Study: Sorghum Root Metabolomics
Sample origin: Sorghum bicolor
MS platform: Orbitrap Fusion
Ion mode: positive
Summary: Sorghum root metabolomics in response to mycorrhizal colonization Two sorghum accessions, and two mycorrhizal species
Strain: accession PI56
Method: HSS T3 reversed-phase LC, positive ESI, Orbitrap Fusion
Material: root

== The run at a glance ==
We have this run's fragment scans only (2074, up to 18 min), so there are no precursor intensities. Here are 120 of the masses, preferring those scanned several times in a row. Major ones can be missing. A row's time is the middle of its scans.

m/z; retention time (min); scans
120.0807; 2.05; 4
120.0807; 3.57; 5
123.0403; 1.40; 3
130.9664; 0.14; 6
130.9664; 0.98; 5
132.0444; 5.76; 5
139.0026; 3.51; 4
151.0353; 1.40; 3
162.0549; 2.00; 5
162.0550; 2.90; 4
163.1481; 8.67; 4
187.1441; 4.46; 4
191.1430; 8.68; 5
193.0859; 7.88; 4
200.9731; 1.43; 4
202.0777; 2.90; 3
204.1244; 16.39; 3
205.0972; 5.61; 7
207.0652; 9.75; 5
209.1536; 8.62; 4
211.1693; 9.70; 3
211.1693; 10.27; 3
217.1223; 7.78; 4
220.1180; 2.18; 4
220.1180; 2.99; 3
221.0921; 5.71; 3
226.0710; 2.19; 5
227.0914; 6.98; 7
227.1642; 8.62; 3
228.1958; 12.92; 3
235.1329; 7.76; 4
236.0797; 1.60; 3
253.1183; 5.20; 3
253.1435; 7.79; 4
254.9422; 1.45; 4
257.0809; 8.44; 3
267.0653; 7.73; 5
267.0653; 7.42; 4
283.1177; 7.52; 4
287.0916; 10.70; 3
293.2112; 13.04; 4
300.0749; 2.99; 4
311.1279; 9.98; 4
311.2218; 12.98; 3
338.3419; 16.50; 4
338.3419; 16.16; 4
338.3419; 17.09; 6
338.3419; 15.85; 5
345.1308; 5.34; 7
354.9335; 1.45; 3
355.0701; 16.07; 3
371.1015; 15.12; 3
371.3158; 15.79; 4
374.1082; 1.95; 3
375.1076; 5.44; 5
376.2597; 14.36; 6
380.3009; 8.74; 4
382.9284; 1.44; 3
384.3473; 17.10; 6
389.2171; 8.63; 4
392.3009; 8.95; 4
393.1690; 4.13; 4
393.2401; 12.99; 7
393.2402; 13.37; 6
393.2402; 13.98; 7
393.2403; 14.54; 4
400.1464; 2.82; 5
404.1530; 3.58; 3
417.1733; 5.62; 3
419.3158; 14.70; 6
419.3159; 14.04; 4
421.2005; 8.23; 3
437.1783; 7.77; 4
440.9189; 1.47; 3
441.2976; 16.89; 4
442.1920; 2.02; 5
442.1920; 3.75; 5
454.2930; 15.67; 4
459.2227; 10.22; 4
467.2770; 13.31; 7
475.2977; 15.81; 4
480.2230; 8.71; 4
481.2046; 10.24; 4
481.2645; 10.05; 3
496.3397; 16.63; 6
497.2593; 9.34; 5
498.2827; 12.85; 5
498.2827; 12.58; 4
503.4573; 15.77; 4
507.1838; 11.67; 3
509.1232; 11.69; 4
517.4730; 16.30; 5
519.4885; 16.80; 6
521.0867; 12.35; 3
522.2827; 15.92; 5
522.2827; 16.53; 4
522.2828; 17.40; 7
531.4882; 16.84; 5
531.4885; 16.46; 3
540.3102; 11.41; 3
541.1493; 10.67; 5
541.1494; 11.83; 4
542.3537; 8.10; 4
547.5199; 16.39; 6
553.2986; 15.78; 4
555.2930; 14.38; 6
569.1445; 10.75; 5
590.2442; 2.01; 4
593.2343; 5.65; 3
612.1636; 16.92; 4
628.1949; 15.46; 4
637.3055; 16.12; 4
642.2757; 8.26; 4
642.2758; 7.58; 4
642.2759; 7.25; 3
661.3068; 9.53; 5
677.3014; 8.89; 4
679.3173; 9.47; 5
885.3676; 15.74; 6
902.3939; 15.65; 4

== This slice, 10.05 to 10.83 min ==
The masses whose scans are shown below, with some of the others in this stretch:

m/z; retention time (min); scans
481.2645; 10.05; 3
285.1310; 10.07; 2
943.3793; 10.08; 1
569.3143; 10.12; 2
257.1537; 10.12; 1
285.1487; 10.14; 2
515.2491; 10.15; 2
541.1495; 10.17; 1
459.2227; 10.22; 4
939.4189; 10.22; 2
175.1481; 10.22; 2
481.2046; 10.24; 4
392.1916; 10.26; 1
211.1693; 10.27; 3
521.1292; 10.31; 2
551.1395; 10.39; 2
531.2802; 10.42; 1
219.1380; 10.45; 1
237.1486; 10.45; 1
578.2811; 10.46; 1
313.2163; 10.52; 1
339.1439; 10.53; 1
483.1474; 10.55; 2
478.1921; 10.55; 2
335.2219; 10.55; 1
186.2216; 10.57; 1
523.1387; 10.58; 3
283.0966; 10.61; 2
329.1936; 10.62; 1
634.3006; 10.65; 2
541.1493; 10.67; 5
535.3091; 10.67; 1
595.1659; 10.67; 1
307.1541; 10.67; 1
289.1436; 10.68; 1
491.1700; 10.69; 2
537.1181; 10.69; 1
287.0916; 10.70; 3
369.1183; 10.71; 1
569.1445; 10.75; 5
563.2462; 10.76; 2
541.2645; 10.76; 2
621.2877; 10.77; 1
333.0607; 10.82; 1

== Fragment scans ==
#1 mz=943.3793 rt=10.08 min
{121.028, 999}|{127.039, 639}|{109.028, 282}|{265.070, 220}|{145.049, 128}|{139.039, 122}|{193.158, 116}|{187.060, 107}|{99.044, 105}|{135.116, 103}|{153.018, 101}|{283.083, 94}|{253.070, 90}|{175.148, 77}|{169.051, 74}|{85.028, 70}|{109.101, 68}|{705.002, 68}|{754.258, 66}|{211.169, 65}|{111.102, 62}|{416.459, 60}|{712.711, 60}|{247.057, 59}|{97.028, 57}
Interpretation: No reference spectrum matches. No formula scored well. Small ions: 169.051 C9H5N4+, 145.049 C6H9O4+, 139.039 C7H7O3+, 127.039 C6H7O3+, 109.028 C6H5O2+, 99.044 C5H7O2+, 97.028 C5H5O2+, 85.028 C4H5O2+.

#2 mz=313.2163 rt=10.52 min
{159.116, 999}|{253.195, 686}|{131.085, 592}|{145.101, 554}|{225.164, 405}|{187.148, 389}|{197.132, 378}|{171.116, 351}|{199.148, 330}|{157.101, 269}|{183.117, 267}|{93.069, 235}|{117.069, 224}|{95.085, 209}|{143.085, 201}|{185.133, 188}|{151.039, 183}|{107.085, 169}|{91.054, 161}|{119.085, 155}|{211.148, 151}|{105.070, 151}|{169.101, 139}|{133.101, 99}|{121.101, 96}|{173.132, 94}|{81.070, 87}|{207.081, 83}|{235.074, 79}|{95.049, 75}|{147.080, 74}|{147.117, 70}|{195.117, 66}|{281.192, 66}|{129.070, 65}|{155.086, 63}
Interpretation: The ion is C21H29O2+. Estimated probability 1.00.
Peaks:
81.070 = C6H9+
91.054 = C7H7+
93.069 = C7H9+
95.049 = C6H7O+
95.085 = C7H11+
105.070 = C8H9+
107.085 = C8H11+
117.069 = C9H9+
119.085 = C9H11+
121.101 = C9H13+
129.070 = C10H9+
131.085 = C10H11+
133.101 = C10H13+
143.085 = C11H11+
145.101 = C11H13+
147.080 = C10H11O+
147.117 = C11H15+
155.086 = C12H11+
157.101 = C12H13+
159.116 = C12H15+
169.101 = C13H13+
171.116 = C13H15+
173.132 = C13H17+
183.117 = C14H15+
187.148 = C14H19+
195.117 = C15H15+
197.132 = C15H17+
199.148 = C15H19+
211.148 = C16H19+
225.164 = C17H21+ loss of C4H8O2
253.195 = C19H25+ loss of C2H4O2

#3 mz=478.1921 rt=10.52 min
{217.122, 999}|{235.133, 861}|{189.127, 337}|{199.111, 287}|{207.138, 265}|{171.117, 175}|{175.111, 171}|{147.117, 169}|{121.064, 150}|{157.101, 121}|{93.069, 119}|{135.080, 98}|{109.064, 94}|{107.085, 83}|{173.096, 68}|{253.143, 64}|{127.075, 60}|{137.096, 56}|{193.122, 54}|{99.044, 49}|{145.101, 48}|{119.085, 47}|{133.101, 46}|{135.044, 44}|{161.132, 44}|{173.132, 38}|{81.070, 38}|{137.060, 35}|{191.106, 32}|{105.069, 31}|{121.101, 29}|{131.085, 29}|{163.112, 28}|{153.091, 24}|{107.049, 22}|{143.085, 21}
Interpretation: Ion formula probably C20H32NO12+. Estimated probability 0.73.
Peaks:
93.069 = C7H9+
99.044 = C5H7O2+
107.085 = C8H11+
109.064 = C7H9O+
119.085 = C9H11+
121.064 = C8H9O+
127.075 = C7H11O2+
133.101 = C10H13+
135.044 = C8H7O2+
135.080 = C9H11O+
137.096 = C9H13O+
145.101 = C11H13+
147.117 = C11H15+
157.101 = C12H13+
161.132 = C12H17+
171.117 = C13H15+
173.096 = C12H13O+
175.111 = C12H15O+
189.127 = C13H17O+
193.122 = C12H17O2+
199.111 = C14H15O+
207.138 = C13H19O2+
217.122 = C14H17O2+
235.133 = C14H19O3+
253.143 = C14H21O4+

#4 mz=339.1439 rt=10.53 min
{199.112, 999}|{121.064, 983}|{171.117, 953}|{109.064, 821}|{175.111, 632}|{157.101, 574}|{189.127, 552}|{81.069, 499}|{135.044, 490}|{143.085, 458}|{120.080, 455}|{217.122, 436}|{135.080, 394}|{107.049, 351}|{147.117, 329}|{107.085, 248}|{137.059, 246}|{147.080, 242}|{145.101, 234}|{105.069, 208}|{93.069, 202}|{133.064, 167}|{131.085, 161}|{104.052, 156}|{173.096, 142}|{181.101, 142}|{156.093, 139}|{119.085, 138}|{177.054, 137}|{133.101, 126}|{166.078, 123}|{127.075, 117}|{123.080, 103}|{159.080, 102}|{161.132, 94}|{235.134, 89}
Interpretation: The ion is best explained as C17H23O7+.
Peaks:
81.069 = C6H9+
93.069 = C7H9+
105.069 = C8H9+
107.049 = C7H7O+
107.085 = C8H11+
109.064 = C7H9O+
119.085 = C9H11+
121.064 = C8H9O+
123.080 = C8H11O+
127.075 = C7H11O2+
131.085 = C10H11+
133.064 = C9H9O+
133.101 = C10H13+
135.044 = C8H7O2+
135.080 = C9H11O+
137.059 = C8H9O2+
143.085 = C11H11+
145.101 = C11H13+
147.080 = C10H11O+
147.117 = C11H15+
156.093 = C12H12+•
157.101 = C12H13+
159.080 = C11H11O+
161.132 = C12H17+
166.078 = C13H10+•
171.117 = C13H15+
173.096 = C12H13O+
175.111 = C12H15O+
177.054 = C10H9O3+
181.101 = C14H13+
189.127 = C13H17O+
199.112 = C14H15O+
217.122 = C14H17O2+

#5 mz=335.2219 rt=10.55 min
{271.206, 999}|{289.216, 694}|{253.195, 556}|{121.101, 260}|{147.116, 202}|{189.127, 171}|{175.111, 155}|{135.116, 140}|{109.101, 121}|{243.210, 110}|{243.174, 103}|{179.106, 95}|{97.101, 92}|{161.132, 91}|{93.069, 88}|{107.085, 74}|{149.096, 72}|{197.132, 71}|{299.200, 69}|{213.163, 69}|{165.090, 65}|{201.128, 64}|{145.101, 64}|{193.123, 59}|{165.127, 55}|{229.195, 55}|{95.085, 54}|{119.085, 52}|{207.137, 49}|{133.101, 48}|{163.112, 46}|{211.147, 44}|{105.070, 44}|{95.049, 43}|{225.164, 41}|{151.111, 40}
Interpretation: Likely formula C20H30O4 ([M+H]+, ion C20H31O4+). Estimated probability 0.91.
Peaks:
93.069 = C7H9+
95.049 = C6H7O+
95.085 = C7H11+
97.101 = C7H13+
105.070 = C8H9+
107.085 = C8H11+
109.101 = C8H13+
119.085 = C9H11+
121.101 = C9H13+
133.101 = C10H13+
135.116 = C10H15+
145.101 = C11H13+
147.116 = C11H15+
149.096 = C10H13O+
151.111 = C10H15O+
161.132 = C12H17+
163.112 = C11H15O+
165.090 = C10H13O2+
165.127 = C11H17O+
175.111 = C12H15O+
179.106 = C11H15O2+
189.127 = C13H17O+
193.123 = C12H17O2+
201.128 = C14H17O+
207.137 = C13H19O2+
213.163 = C16H21+
225.164 = C17H21+
229.195 = C17H25+
243.174 = C17H23O+ loss of C3H8O3
243.210 = C18H27+ loss of C2H4O4
253.195 = C19H25+
271.206 = C19H27O+ loss of CH2O2 + H2O
289.216 = C19H29O2+ loss of CH2O2
299.200 = C20H27O2+ loss of 2 H2O
Structure candidates for C20H30O4 [M+H]+, most likely first:
0.11 C=CC1(C)CC(O)C2(CCC3C(C)(C(=O)O)CCCC3(C)C2=O)C1
0.05 8alpha-8-Hydroxy-12-oxo-13-abieten-18-oic acid, CC(C)C1=CC2(O)CCC3C(C)(C(=O)O)CCCC3(C)C2CC1=O
0.04 CC1C(=O)C23CCC4C(C)(C(=O)O)CCCC4(C)C2(O)CCC1C3
0.80 none of these

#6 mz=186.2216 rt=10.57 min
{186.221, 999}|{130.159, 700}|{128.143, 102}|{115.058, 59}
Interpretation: The ion is C12H28N+. Estimated probability 1.00.
Peaks:
128.143 = C8H18N+ loss of C4H10
130.159 = C8H20N+ loss of C4H8
186.221 = C12H28N+ precursor

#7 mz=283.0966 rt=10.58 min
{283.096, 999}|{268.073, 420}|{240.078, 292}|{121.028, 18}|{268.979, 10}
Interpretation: Likely formula C17H14O4 ([M+H]+, ion C17H15O4+). Estimated probability 0.98.
Peaks:
121.028 = C7H5O2+
240.078 = C15H12O3+•
268.073 = C16H12O4+•
283.096 = C17H15O4+ precursor

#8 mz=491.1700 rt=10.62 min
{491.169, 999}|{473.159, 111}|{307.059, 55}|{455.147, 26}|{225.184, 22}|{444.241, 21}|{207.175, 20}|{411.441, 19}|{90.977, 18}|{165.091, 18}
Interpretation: Precursor ion composition C28H27O8+; no structure assigned.
Peaks:
165.091 = C10H13O2+
307.059 = C18H11O5+
455.147 = C28H23O6+ loss of 2 H2O
473.159 = C28H25O7+ loss of H2O
491.169 = C28H27O8+ precursor

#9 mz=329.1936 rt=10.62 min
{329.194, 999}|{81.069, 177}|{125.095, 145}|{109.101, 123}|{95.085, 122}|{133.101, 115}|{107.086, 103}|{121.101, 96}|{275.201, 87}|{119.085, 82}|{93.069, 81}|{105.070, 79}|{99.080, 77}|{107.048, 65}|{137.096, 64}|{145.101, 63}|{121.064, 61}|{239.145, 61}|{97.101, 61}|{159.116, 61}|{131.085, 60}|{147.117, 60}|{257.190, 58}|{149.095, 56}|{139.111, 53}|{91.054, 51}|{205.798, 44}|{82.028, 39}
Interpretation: Ion formula probably C13H25N6O4+. The call may need more than this one scan. Estimated probability 0.54.
Peaks:
81.069 = C6H9+
82.028 = C4H4NO+
91.054 = C7H7+
93.069 = C7H9+
95.085 = C7H11+
97.101 = C7H13+
99.080 = C6H11O+
105.070 = C8H9+
107.048 = C7H7O+
107.086 = C8H11+
109.101 = C8H13+
119.085 = C9H11+
121.064 = C8H9O+
121.101 = C9H13+
125.095 = C8H13O+
137.096 = C9H13O+
139.111 = C9H15O+
239.145 = C6H19N6O4+ loss of C7H6
329.194 = C13H25N6O4+ precursor
Structure candidates for C13H24N6O4 [M+H]+, most likely first:
0.29 H-Gly-Pro-Arg-OH, NCC(=O)N1CCCC1C(=O)NC(CCCN=C(N)N)C(=O)O
0.71 none of these

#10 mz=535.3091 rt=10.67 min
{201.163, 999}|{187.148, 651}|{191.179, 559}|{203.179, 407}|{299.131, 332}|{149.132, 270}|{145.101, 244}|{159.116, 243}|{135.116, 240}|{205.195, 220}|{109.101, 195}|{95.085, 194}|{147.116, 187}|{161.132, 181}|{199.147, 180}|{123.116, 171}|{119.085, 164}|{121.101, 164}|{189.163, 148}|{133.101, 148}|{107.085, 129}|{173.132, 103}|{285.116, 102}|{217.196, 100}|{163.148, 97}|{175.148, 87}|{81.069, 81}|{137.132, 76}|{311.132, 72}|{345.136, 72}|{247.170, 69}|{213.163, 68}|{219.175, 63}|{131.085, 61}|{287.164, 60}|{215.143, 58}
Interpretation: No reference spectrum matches. Candidate ion formulas, none certain: C30H47O6S+, score 0.50. Small ions: 173.132 C13H17+, 163.148 C12H19+, 161.132 C12H17+, 159.116 C12H15+, 149.132 C11H17+, 147.116 C11H15+, 145.101 C11H13+, 137.132 C10H17+, 135.116 C10H15+, 133.101 C10H13+, 131.085 C10H11+, 123.116 C9H15+, 121.101 C9H13+, 119.085 C9H11+, 109.101 C8H13+, 107.085 C8H11+, 95.085 C7H11+, 81.069 C6H9+.

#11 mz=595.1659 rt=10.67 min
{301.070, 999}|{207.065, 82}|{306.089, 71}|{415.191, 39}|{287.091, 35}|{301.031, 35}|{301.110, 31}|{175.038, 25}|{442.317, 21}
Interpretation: The ion is C27H31O15+. Estimated probability 0.99.
Peaks:
207.065 = C11H11O4+
301.070 = C16H13O6+

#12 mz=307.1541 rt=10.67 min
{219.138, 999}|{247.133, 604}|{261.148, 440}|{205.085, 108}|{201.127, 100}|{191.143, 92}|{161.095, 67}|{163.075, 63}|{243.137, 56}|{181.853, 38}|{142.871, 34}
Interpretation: Likely formula C17H22O5 ([M+H]+, ion C17H23O5+). Estimated probability 0.85.
Peaks:
161.095 = C11H13O+
163.075 = C10H11O2+
191.143 = C13H19O+
201.127 = C14H17O+
205.085 = C12H13O3+
219.138 = C14H19O2+ loss of C3H4O3
243.137 = C16H19O2+ loss of CH2O2 + H2O
247.133 = C15H19O3+ loss of C2H4O2
261.148 = C16H21O3+ loss of CH2O2

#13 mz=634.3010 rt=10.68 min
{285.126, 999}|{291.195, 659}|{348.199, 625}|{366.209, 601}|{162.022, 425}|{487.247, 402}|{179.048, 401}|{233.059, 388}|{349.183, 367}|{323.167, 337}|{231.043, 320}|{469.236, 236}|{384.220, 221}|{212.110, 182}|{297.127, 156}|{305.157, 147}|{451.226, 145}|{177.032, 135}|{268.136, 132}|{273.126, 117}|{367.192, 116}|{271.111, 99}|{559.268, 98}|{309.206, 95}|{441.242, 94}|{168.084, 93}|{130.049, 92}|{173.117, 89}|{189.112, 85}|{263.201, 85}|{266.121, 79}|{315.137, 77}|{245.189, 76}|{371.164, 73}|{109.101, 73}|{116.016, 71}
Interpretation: Ion formula probably C28H48N3O11S+. Estimated probability 0.73.
Peaks:
109.101 = C8H13+
116.016 = C4H6NOS+
130.049 = C5H8NO3+
162.022 = C5H8NO3S+
168.084 = C9H14NS+
173.117 = C9H17O3+
189.112 = C9H17O4+
212.110 = C11H18NOS+
245.189 = C17H25O+
266.121 = C14H20NO2S+
268.136 = C14H22NO2S+
291.195 = C18H27O3+
309.206 = C18H29O4+
348.199 = C20H30NO2S+
366.209 = C20H32NO3S+
367.192 = C20H31O4S+
371.164 = C13H27N2O10+
384.220 = C20H34NO4S+
441.242 = C18H37N2O10+
451.226 = C19H35N2O10+
487.247 = C23H39N2O7S+
559.268 = C26H43N2O9S+ loss of C2H5NO2

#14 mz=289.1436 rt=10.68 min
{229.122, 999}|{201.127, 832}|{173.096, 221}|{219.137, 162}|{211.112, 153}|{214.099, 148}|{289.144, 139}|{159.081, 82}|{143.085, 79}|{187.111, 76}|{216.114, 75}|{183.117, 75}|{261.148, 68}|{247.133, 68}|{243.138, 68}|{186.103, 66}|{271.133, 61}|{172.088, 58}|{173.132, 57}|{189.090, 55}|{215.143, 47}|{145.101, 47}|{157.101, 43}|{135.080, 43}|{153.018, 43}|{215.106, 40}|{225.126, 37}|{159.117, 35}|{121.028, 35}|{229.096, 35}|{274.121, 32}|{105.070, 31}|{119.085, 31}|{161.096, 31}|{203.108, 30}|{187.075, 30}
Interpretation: The ion is C17H21O4+. Estimated probability 1.00.
Peaks:
135.080 = C9H11O+
143.085 = C11H11+
145.101 = C11H13+
153.018 = C7H5O4+
157.101 = C12H13+
159.081 = C11H11O+
173.096 = C12H13O+
173.132 = C13H17+
183.117 = C14H15+
187.111 = C13H15O+
189.090 = C12H13O2+
201.127 = C14H17O+ loss of C3H4O3
211.112 = C15H15O+ loss of C2H6O3
214.099 = C14H14O2+•
215.106 = C14H15O2+ loss of C3H6O2
215.143 = C15H19O+ loss of C2H2O3
219.137 = C14H19O2+ loss of C3H2O2
229.122 = C15H17O2+ loss of C2H4O2
243.138 = C16H19O2+ loss of CH2O2
247.133 = C15H19O3+ loss of C2H2O
261.148 = C16H21O3+ loss of CO
289.144 = C17H21O4+ precursor

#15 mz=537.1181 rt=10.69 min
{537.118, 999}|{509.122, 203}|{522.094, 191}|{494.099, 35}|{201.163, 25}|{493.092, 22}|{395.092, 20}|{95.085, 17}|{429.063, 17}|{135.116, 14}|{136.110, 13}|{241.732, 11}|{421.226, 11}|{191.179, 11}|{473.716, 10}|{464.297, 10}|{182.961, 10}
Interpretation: Ion formula probably C31H21O9+. Estimated probability 0.89.
Peaks:
493.092 = C29H17O8+ loss of C2H4O
494.099 = C29H18O8+•
509.122 = C30H21O8+ loss of CO
522.094 = C30H18O9+•
537.118 = C31H21O9+ precursor
Structure candidates for C31H20O9 [M+H]+, most likely first:
0.08 COc1cc2c(c(O)c1-c1c3c(c(O)c4c(O)cccc14)C(=O)C=C(C)C3=O)C(=O)c1c(O)cc(C)cc1C2=O
0.03 COc1cc(O)c2c(O)c3c(c(-c4ccc5c(c4O)C(=O)c4c(O)cc(C)cc4C5=O)c2c1)C(=O)C(C)=CC3=O (in silico)
0.89 none of these

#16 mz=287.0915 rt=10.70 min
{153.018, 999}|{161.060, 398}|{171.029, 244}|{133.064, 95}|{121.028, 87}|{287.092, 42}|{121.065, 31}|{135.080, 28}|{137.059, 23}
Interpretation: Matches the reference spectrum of isosakuranetin. Formula C16H14O5, ion [M+H]+, structure COc1ccc(C2CC(=O)c3c(O)cc(O)cc3O2)cc1.
Peaks:
121.065 = C8H9O+
133.064 = C9H9O+
135.080 = C9H11O+
137.059 = C8H9O2+
153.018 = C7H5O4+
161.060 = C10H9O2+
171.029 = C7H7O5+
287.092 = C16H15O5+ precursor

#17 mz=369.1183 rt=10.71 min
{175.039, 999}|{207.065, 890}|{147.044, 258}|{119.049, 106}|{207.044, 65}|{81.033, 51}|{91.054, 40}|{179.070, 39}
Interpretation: The ion is C17H21O9+. Estimated probability 1.00. Likely class: Cinnamic acids and derivatives.
Peaks:
81.033 = C5H5O+
119.049 = C8H7O+
147.044 = C9H7O2+
175.039 = C10H7O3+
207.065 = C11H11O4+

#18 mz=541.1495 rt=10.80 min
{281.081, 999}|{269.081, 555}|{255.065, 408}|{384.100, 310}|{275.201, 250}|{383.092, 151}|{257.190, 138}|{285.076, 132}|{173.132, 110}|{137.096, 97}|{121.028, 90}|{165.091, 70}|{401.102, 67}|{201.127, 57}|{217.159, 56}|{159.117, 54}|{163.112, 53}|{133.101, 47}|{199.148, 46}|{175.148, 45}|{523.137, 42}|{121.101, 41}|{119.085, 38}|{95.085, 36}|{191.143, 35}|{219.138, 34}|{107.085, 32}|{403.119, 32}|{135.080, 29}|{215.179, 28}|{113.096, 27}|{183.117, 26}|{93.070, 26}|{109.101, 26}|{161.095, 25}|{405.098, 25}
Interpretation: Ion formula probably C31H25O9+.

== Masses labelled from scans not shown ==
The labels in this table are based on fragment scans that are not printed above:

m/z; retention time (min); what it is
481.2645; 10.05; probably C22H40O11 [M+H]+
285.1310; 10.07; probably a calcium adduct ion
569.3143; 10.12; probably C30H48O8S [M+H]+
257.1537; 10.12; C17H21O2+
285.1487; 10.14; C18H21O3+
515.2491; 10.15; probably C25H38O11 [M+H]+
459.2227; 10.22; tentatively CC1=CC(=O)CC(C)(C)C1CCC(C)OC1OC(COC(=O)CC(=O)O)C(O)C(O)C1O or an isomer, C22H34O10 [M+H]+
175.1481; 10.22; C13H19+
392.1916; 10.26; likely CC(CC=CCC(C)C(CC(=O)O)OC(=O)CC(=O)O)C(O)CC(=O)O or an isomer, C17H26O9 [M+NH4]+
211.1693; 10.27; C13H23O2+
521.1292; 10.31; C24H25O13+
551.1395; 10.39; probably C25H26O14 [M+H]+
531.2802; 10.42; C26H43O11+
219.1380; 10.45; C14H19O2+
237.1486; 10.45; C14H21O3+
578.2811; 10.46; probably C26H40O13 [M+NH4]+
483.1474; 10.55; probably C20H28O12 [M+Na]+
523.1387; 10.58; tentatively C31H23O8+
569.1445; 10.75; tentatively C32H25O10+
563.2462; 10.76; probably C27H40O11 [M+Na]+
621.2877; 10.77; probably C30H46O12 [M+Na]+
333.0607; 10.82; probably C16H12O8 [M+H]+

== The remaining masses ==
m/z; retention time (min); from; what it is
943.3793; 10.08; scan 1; unlabelled
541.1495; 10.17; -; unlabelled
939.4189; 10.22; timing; probably [2M+Na]+ of the molecule that gives 459.2227 (C22H34O10)
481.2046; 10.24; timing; probably [M+Na]+ of the molecule that gives 459.2227 (C22H34O10)
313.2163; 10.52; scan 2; C21H29O2+
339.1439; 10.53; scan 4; C17H23O7+
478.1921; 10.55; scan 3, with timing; probably [M+NH4]+ of the molecule that gives 483.1474 (C20H28O12)
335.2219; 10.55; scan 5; probably C20H30O4 [M+H]+
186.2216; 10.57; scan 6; C12H28N+
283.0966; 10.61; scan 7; probably C17H14O4 [M+H]+
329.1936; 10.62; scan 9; tentatively C13H25N6O4+
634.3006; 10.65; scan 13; tentatively C28H48N3O11S+
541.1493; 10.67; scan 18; tentatively C31H25O9+
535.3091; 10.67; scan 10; unlabelled
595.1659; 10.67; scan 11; C27H31O15+
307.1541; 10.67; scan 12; probably C17H22O5 [M+H]+
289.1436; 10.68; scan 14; C17H21O4+
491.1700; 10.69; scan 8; C28H27O8+
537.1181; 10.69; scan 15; tentatively C31H21O9+
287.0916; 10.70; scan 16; putatively isosakuranetin, C16H14O5 [M+H]+
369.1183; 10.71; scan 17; C17H21O9+
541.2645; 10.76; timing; probably [M+H]+ of the molecule that gives 563.2462 (C27H40O11)

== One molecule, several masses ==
- At 10.22 min, 3 masses probably come from one molecule, tentatively CC1=CC(=O)CC(C)(C)C1CCC(C)OC1OC(COC(=O)CC(=O)O)C(O)C(O)C1O or an isomer (C22H34O10): 459.2227 [M+H]+, 481.2046 [M+Na]+ and 939.4189 [2M+Na]+.
- At 10.55 min, 2 masses probably come from one molecule, C20H28O12: 483.1474 [M+Na]+ and 478.1921 [M+NH4]+.
- At 10.76 min, 2 masses probably come from one molecule, C27H40O11: 563.2462 [M+Na]+ and 541.2645 [M+H]+.